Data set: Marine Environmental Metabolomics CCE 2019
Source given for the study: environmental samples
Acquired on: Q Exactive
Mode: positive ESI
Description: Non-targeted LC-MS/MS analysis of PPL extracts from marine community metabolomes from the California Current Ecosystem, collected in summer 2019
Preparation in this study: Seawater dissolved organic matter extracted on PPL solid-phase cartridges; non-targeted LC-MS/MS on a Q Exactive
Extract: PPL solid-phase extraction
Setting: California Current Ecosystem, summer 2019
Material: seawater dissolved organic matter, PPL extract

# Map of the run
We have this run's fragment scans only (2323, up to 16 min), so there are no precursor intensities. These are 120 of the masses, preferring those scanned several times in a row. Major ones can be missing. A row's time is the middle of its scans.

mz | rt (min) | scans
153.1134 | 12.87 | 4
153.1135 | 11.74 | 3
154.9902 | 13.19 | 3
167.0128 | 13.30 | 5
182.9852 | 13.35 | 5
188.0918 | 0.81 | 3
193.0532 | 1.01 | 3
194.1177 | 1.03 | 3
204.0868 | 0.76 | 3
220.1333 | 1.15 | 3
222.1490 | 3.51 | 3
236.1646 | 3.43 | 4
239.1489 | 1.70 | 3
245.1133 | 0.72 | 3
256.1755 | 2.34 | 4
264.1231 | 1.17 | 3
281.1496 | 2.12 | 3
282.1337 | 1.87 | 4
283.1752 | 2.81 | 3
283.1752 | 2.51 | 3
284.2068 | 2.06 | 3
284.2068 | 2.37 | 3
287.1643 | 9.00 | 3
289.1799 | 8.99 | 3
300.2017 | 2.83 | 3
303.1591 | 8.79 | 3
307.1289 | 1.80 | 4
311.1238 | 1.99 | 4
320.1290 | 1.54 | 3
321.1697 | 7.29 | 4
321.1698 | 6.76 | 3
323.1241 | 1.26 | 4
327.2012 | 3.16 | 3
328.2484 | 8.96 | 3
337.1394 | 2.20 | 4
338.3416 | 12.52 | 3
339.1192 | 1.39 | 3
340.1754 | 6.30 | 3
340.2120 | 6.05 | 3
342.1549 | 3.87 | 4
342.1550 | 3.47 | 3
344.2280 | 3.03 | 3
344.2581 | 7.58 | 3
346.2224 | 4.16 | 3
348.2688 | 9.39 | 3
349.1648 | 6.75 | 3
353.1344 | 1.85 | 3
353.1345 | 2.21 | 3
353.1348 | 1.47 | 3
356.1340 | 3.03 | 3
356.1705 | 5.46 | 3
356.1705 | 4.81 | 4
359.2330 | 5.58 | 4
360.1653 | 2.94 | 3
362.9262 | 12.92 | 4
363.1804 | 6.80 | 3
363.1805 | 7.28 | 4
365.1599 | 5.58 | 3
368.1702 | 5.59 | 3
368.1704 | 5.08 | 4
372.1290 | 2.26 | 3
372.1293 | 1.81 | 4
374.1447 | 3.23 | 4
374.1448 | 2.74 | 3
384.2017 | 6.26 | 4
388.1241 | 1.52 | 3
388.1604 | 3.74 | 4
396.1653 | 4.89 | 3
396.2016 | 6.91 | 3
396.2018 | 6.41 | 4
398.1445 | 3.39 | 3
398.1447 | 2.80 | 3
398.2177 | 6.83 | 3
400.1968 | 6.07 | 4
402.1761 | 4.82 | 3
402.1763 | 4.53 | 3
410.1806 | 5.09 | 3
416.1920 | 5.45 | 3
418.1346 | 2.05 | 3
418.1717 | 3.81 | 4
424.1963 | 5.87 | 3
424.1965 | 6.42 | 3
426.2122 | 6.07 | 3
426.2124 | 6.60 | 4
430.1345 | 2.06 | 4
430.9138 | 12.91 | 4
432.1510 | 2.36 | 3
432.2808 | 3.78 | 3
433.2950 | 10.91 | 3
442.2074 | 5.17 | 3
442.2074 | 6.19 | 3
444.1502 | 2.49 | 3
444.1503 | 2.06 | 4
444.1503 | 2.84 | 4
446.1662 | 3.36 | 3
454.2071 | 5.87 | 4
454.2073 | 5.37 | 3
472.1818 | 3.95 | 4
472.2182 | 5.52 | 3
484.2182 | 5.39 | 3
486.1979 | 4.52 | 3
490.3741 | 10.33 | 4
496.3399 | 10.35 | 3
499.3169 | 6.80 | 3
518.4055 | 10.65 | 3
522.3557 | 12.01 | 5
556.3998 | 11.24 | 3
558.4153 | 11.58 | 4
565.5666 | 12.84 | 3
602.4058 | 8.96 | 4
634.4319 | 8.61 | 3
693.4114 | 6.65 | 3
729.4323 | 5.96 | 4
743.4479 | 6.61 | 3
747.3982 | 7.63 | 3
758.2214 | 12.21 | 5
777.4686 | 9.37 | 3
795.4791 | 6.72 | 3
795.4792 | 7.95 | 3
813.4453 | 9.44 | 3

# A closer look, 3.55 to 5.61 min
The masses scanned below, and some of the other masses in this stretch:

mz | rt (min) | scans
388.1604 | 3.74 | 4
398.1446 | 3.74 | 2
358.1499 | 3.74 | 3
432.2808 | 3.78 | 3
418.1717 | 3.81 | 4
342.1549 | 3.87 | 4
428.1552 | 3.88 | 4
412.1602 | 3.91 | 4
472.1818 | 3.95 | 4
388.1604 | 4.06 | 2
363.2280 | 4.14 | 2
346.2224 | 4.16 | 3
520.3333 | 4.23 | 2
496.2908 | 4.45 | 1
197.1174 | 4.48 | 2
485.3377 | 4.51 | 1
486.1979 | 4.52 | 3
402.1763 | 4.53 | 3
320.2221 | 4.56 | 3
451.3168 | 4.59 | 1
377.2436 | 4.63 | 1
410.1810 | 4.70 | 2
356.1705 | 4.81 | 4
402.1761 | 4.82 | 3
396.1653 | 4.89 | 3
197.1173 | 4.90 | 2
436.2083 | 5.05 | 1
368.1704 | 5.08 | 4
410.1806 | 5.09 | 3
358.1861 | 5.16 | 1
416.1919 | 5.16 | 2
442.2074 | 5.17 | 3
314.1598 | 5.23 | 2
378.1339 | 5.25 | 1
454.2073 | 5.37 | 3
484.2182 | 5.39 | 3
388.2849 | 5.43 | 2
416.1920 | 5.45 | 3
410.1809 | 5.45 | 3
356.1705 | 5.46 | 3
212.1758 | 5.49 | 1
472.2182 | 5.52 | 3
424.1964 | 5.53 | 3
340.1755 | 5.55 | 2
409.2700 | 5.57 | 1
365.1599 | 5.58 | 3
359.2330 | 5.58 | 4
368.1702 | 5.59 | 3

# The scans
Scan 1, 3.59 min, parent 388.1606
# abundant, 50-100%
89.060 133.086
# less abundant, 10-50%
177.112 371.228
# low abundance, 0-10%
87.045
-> Ion C17H26NO9+, likely [M+NH4]+ of C17H22O9; structure open. (p = 0.87).
Peak assignments:
177.112 C8H17O4+
89.060 C4H9O2+
87.045 C4H7O2+

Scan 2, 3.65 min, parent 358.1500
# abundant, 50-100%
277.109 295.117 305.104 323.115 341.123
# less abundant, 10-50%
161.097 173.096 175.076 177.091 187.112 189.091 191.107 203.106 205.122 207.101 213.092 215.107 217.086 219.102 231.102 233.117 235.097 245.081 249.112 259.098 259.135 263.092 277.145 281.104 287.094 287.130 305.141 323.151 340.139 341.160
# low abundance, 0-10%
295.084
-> Ion C16H24NO8+, likely [M+NH4]+ of C16H20O8; structure open.

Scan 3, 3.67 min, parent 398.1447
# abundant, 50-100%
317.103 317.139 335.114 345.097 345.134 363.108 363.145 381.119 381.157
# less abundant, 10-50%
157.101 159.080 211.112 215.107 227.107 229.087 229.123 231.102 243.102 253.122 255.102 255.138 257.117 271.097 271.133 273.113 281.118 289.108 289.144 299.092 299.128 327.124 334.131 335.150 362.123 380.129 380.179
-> Ion formula C18H24NO9+; adduct and structure open. (p = 0.95).
Peak assignments:
381.119 C18H21O9+
363.108 C18H19O8+
345.097 C18H17O7+
335.114 C17H19O7+
317.103 C17H17O6+
299.092 C17H15O5+
289.144 C17H21O4+
289.108 C16H17O5+
273.113 C16H17O4+
271.133 C17H19O3+
271.097 C16H15O4+
257.117 C16H17O3+
255.138 C17H19O2+
255.102 C16H15O3+
253.122 C17H17O2+
243.102 C15H15O3+
231.102 C14H15O3+
229.123 C15H17O2+
229.087 C14H13O3+
227.107 C15H15O2+
215.107 C14H15O2+
211.112 C15H15O+
159.080 C11H11O+
157.101 C12H13+

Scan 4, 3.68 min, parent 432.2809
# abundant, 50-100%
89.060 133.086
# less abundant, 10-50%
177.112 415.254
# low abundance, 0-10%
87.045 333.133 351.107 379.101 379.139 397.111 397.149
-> [M+NH4]+ of C18H38O10; probably Nonaethylene glycol, OCCOCCOCCOCCOCCOCCOCCOCCOCCO or a near isomer. (p = 0.85). Class: Organooxygen compounds.
Chance of each structure for C18H38O10 [M+NH4]+:
Nonaethylene glycol, OCCOCCOCCOCCOCCOCCOCCOCCOCCO (47%)
not listed (53%)
Peak assignments:
415.254 C18H39O10+
177.112 C8H17O4+
89.060 C4H9O2+
87.045 C4H7O2+

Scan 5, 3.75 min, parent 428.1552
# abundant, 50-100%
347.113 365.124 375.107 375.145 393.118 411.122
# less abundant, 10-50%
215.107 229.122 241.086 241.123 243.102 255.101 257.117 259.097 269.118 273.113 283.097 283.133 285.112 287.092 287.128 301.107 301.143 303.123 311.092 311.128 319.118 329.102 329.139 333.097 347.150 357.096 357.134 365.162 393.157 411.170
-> Ion C19H26NO10+, likely [M+NH4]+ of C19H22O10; structure open. (p = 0.90).
Peak assignments:
393.118 C19H21O9+
365.124 C18H21O8+
347.113 C18H19O7+
333.097 C17H17O7+
329.102 C18H17O6+
319.118 C17H19O6+
311.092 C18H15O5+
303.123 C17H19O5+
301.143 C18H21O4+
301.107 C17H17O5+
287.128 C17H19O4+
287.092 C16H15O5+
285.112 C17H17O4+
283.133 C18H19O3+
283.097 C17H15O4+
273.113 C16H17O4+
269.118 C17H17O3+
259.097 C15H15O4+
257.117 C16H17O3+
255.101 C16H15O3+
243.102 C15H15O3+
241.123 C16H17O2+
229.122 C15H17O2+
215.107 C14H15O2+

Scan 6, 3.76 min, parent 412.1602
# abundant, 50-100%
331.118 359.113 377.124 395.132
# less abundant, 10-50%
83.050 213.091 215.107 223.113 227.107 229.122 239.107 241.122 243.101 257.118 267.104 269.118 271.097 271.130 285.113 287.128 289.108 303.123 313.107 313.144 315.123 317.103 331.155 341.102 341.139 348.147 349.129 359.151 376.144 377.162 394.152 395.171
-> Ion C19H26NO9+, likely [M+NH4]+ of C19H22O9; structure open. (p = 0.90).
Peak assignments:
377.124 C19H21O8+
359.113 C19H19O7+
349.129 C18H21O7+
341.102 C19H17O6+
331.118 C18H19O6+
317.103 C17H17O6+
315.123 C18H19O5+
313.107 C18H17O5+
303.123 C17H19O5+
289.108 C16H17O5+
287.128 C17H19O4+
285.113 C17H17O4+
271.097 C16H15O4+
269.118 C17H17O3+
257.118 C16H17O3+
243.101 C15H15O3+
241.122 C16H17O2+
239.107 C16H15O2+
227.107 C15H15O2+
223.113 C16H15O+
215.107 C14H15O2+
213.091 C14H13O2+
83.050 C5H7O+

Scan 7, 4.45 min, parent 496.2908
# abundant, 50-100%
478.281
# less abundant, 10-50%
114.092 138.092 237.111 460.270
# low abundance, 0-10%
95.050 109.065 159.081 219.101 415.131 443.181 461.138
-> Ion formula C26H42NO8+; adduct and structure open. (p = 1.00).
Peak assignments:
478.281 C26H40NO7+
460.270 C26H38NO6+
219.101 C13H15O3+
159.081 C11H11O+
138.092 C8H12NO+
114.092 C6H12NO+
109.065 C7H9O+
95.050 C6H7O+

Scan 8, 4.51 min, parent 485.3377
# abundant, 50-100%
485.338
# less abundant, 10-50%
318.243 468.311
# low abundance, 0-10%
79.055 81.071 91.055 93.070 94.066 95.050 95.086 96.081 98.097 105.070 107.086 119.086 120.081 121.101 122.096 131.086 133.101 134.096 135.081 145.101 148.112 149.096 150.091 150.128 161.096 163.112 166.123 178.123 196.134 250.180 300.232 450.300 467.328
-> Ion formula C29H45N2O4+; adduct and structure open. (p = 0.99).
Peak assignments:
485.338 C29H45N2O4+ (precursor)
468.311 C29H42NO4+
467.328 C29H43N2O3+
450.300 C29H40NO3+
318.243 C20H32NO2+
300.232 C20H30NO+
250.180 C15H24NO2+
196.134 C11H18NO2+
178.123 C11H16NO+
166.123 C10H16NO+
163.112 C11H15O+
161.096 C11H13O+
150.128 C10H16N+
150.091 C9H12NO+
149.096 C10H13O+
148.112 C10H14N+
135.081 C9H11O+
134.096 C9H12N+
131.086 C10H11+
122.096 C8H12N+
121.101 C9H13+
120.081 C8H10N+
119.086 C9H11+
107.086 C8H11+
105.070 C8H9+
98.097 C6H12N+
96.081 C6H10N+
95.086 C7H11+
95.050 C6H7O+
94.066 C6H8N+
93.070 C7H9+
91.055 C7H7+
81.071 C6H9+
79.055 C6H7+

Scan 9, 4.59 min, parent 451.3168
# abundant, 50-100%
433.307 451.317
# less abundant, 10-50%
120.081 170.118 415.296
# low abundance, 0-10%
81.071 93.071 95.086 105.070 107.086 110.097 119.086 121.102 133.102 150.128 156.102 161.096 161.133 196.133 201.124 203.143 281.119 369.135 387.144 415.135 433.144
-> Ion formula C25H43N2O5+; adduct and structure open. (p = 0.99).
Peak assignments:
451.317 C25H43N2O5+ (precursor)
433.307 C25H41N2O4+
415.296 C25H39N2O3+
203.143 C14H19O+
201.124 C9H17N2O3+
196.133 C11H18NO2+
170.118 C9H16NO2+
161.133 C12H17+
161.096 C11H13O+
156.102 C8H14NO2+
150.128 C10H16N+
121.102 C9H13+
120.081 C8H10N+
119.086 C9H11+
110.097 C7H12N+
107.086 C8H11+
105.070 C8H9+
95.086 C7H11+
93.071 C7H9+

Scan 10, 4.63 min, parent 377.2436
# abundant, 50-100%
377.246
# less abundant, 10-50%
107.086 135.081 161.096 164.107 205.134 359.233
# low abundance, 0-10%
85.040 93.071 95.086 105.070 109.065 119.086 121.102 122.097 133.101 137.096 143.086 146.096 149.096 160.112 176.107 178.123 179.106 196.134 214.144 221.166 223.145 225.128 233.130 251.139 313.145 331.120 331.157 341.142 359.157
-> Best ion formula, uncertain: C21H33N2O4+. (p = 0.79).
Peak assignments:
377.246 C21H33N2O4+ (precursor)
359.233 C21H31N2O3+
251.139 C13H19N2O3+
233.130 C13H17N2O2+
223.145 C12H19N2O2+
221.166 C13H21N2O+
214.144 C11H20NO3+
205.134 C12H17N2O+
196.134 C11H18NO2+
179.106 C11H15O2+
178.123 C11H16NO+
176.107 C11H14NO+
164.107 C10H14NO+
161.096 C11H13O+
160.112 C11H14N+
149.096 C10H13O+
146.096 C10H12N+
143.086 C11H11+
137.096 C9H13O+
135.081 C9H11O+
122.097 C8H12N+
121.102 C9H13+
119.086 C9H11+
109.065 C7H9O+
107.086 C8H11+
105.070 C8H9+
95.086 C7H11+
93.071 C7H9+
85.040 C3H5N2O+

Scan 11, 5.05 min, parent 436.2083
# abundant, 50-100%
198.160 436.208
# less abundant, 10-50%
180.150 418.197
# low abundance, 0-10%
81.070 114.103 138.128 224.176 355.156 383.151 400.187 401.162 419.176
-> Formula candidates: C21H30N3O7+, score 0.82. Top candidate: [M+H]+ of C21H29N3O7. Assuming C21H30N3O7+: fragments: 418.197 C21H28N3O6+, 400.187 C21H26N3O5+, 224.176 C12H22N3O+, 198.160 C10H20N3O+, 180.150 C10H18N3+, 138.128 C9H16N+, 114.103 C5H12N3+, 81.070 C6H9+.

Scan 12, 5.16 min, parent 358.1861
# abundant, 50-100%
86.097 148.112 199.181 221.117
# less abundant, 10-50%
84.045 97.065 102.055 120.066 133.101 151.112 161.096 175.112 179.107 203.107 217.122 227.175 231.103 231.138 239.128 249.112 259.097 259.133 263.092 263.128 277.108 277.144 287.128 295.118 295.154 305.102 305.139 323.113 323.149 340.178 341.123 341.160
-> Ion formula C17H28NO7+; adduct and structure open. (p = 0.98).
Peak assignments:
341.160 C17H25O7+
323.149 C17H23O6+
305.139 C17H21O5+
295.154 C16H23O5+
295.118 C15H19O6+
287.128 C17H19O4+
277.144 C16H21O4+
277.108 C15H17O5+
263.128 C15H19O4+
263.092 C14H15O5+
259.133 C16H19O3+
259.097 C15H15O4+
249.112 C14H17O4+
239.128 C13H19O4+
231.138 C15H19O2+
231.103 C14H15O3+
221.117 C13H17O3+
217.122 C14H17O2+
179.107 C11H15O2+
175.112 C12H15O+
161.096 C11H13O+
151.112 C10H15O+
148.112 C10H14N+
120.066 C4H10NO3+
102.055 C4H8NO2+
97.065 C6H9O+
86.097 C5H12N+
84.045 C4H6NO+

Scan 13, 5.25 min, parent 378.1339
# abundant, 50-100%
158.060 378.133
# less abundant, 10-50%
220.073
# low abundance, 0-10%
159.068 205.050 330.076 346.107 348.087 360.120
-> Ion formula C22H20NO5+; adduct and structure open. (p = 0.96).
Peak assignments:
378.133 C22H20NO5+ (precursor)
348.087 C20H14NO5+
330.076 C20H12NO4+
220.073 C12H12O4+•
205.050 C11H9O4+
158.060 C10H8NO+

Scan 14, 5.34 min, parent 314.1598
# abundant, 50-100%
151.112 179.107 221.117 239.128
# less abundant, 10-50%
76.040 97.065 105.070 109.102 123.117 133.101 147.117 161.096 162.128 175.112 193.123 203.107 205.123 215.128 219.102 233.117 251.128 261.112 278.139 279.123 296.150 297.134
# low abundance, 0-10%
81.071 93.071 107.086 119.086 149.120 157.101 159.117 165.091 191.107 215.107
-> Ion formula C15H24NO6+; adduct and structure open. (p = 0.99).
Peak assignments:
297.134 C15H21O6+
296.150 C15H22NO5+
279.123 C15H19O5+
278.139 C15H20NO4+
261.112 C15H17O4+
251.128 C14H19O4+
239.128 C13H19O4+
233.117 C14H17O3+
221.117 C13H17O3+
219.102 C13H15O3+
215.128 C11H19O4+
215.107 C14H15O2+
205.123 C13H17O2+
203.107 C13H15O2+
193.123 C12H17O2+
191.107 C12H15O2+
179.107 C11H15O2+
175.112 C12H15O+
165.091 C10H13O2+
162.128 C11H16N+
161.096 C11H13O+
159.117 C12H15+
157.101 C12H13+
151.112 C10H15O+
147.117 C11H15+
123.117 C9H15+
119.086 C9H11+
109.102 C8H13+
107.086 C8H11+
105.070 C8H9+
97.065 C6H9O+
93.071 C7H9+
81.071 C6H9+
76.040 C2H6NO2+

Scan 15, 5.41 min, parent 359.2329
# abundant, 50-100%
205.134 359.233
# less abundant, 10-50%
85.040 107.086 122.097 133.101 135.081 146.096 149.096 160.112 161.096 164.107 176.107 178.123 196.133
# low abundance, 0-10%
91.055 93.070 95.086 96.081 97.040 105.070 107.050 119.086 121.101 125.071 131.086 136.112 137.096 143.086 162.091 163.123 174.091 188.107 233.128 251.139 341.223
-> Ion formula C21H31N2O3+; adduct and structure open. (p = 0.93).
Peak assignments:
359.233 C21H31N2O3+ (precursor)
341.223 C21H29N2O2+
251.139 C13H19N2O3+
233.128 C13H17N2O2+
205.134 C12H17N2O+
196.133 C11H18NO2+
188.107 C12H14NO+
178.123 C11H16NO+
176.107 C11H14NO+
174.091 C11H12NO+
164.107 C10H14NO+
163.123 C10H15N2+
162.091 C10H12NO+
161.096 C11H13O+
160.112 C11H14N+
149.096 C10H13O+
146.096 C10H12N+
143.086 C11H11+
137.096 C9H13O+
136.112 C9H14N+
135.081 C9H11O+
131.086 C10H11+
125.071 C6H9N2O+
122.097 C8H12N+
121.101 C9H13+
119.086 C9H11+
107.086 C8H11+
107.050 C7H7O+
105.070 C8H9+
97.040 C4H5N2O+
96.081 C6H10N+
95.086 C7H11+
93.070 C7H9+
91.055 C7H7+
85.040 C3H5N2O+

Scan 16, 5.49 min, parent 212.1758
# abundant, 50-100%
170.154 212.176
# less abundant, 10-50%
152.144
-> Ion C11H22N3O+, likely [M+H]+ of C11H21N3O; structure open. (p = 0.82).
Peak assignments:
212.176 C11H22N3O+ (precursor)
170.154 C10H20NO+
152.144 C10H18N+

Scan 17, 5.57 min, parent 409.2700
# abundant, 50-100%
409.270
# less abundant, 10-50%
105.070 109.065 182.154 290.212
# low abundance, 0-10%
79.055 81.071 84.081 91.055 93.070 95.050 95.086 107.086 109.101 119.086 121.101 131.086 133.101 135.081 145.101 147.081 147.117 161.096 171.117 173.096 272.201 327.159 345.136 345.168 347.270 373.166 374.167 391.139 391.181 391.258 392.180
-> Formula C22H36N2O5 ([M+H]+), rings plus double bonds: 6. No structure assigned.
Peak assignments:
409.270 C22H37N2O5+ (precursor)
347.270 C21H35N2O2+
290.212 C18H28NO2+
272.201 C18H26NO+
182.154 C11H20NO+
173.096 C12H13O+
171.117 C13H15+
161.096 C11H13O+
147.117 C11H15+
147.081 C10H11O+
135.081 C9H11O+
131.086 C10H11+
121.101 C9H13+
119.086 C9H11+
109.101 C8H13+
109.065 C7H9O+
107.086 C8H11+
105.070 C8H9+
95.086 C7H11+
95.050 C6H7O+
93.070 C7H9+
91.055 C7H7+
84.081 C5H10N+
81.071 C6H9+
79.055 C6H7+

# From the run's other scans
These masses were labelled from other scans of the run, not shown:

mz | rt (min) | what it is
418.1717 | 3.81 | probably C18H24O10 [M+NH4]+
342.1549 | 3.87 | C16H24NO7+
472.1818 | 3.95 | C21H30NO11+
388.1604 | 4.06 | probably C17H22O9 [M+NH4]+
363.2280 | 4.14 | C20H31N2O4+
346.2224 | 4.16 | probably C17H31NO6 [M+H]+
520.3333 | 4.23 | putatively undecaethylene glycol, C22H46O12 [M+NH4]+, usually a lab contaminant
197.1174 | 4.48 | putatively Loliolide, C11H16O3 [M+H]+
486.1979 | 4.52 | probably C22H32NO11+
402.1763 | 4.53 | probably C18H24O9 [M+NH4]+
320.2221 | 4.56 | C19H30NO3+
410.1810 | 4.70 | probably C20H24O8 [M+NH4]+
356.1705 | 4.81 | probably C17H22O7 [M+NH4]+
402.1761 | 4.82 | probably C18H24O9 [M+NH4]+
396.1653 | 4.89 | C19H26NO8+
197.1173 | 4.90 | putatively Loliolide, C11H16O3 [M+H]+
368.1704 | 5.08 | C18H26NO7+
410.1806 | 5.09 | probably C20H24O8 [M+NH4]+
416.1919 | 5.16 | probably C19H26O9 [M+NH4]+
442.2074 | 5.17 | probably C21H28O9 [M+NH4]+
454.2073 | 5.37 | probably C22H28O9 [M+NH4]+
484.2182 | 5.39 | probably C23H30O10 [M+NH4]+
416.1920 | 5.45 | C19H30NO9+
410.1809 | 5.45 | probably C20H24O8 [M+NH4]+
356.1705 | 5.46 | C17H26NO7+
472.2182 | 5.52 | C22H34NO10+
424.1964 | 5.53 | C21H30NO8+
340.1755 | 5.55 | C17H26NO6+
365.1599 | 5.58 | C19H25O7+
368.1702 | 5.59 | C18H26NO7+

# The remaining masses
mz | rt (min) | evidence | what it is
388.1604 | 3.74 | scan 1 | probably C17H22O9 [M+NH4]+
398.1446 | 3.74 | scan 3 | C18H24NO9+
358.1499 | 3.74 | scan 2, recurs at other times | probably C16H20O8 [M+NH4]+ (perhaps background, or a peak's tail)
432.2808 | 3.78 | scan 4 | likely Nonaethylene glycol or an isomer, C18H38O10 [M+NH4]+, usually a lab contaminant
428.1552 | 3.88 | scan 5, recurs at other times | probably C19H22O10 [M+NH4]+ (perhaps background, or a peak's tail)
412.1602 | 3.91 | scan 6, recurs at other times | probably C19H22O9 [M+NH4]+ (perhaps background, or a peak's tail)
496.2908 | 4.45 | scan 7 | C26H42NO8+
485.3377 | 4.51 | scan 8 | C29H45N2O4+
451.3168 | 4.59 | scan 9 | C25H43N2O5+
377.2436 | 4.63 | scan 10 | tentatively C21H33N2O4+
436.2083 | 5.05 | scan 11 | unassigned
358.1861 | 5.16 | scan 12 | C17H28NO7+
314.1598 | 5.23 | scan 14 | C15H24NO6+
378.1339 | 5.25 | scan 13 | C22H20NO5+
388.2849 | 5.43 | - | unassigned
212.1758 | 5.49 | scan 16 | probably C11H21N3O [M+H]+
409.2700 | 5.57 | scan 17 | probably C22H36N2O5 [M+H]+
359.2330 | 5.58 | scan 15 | C21H31N2O3+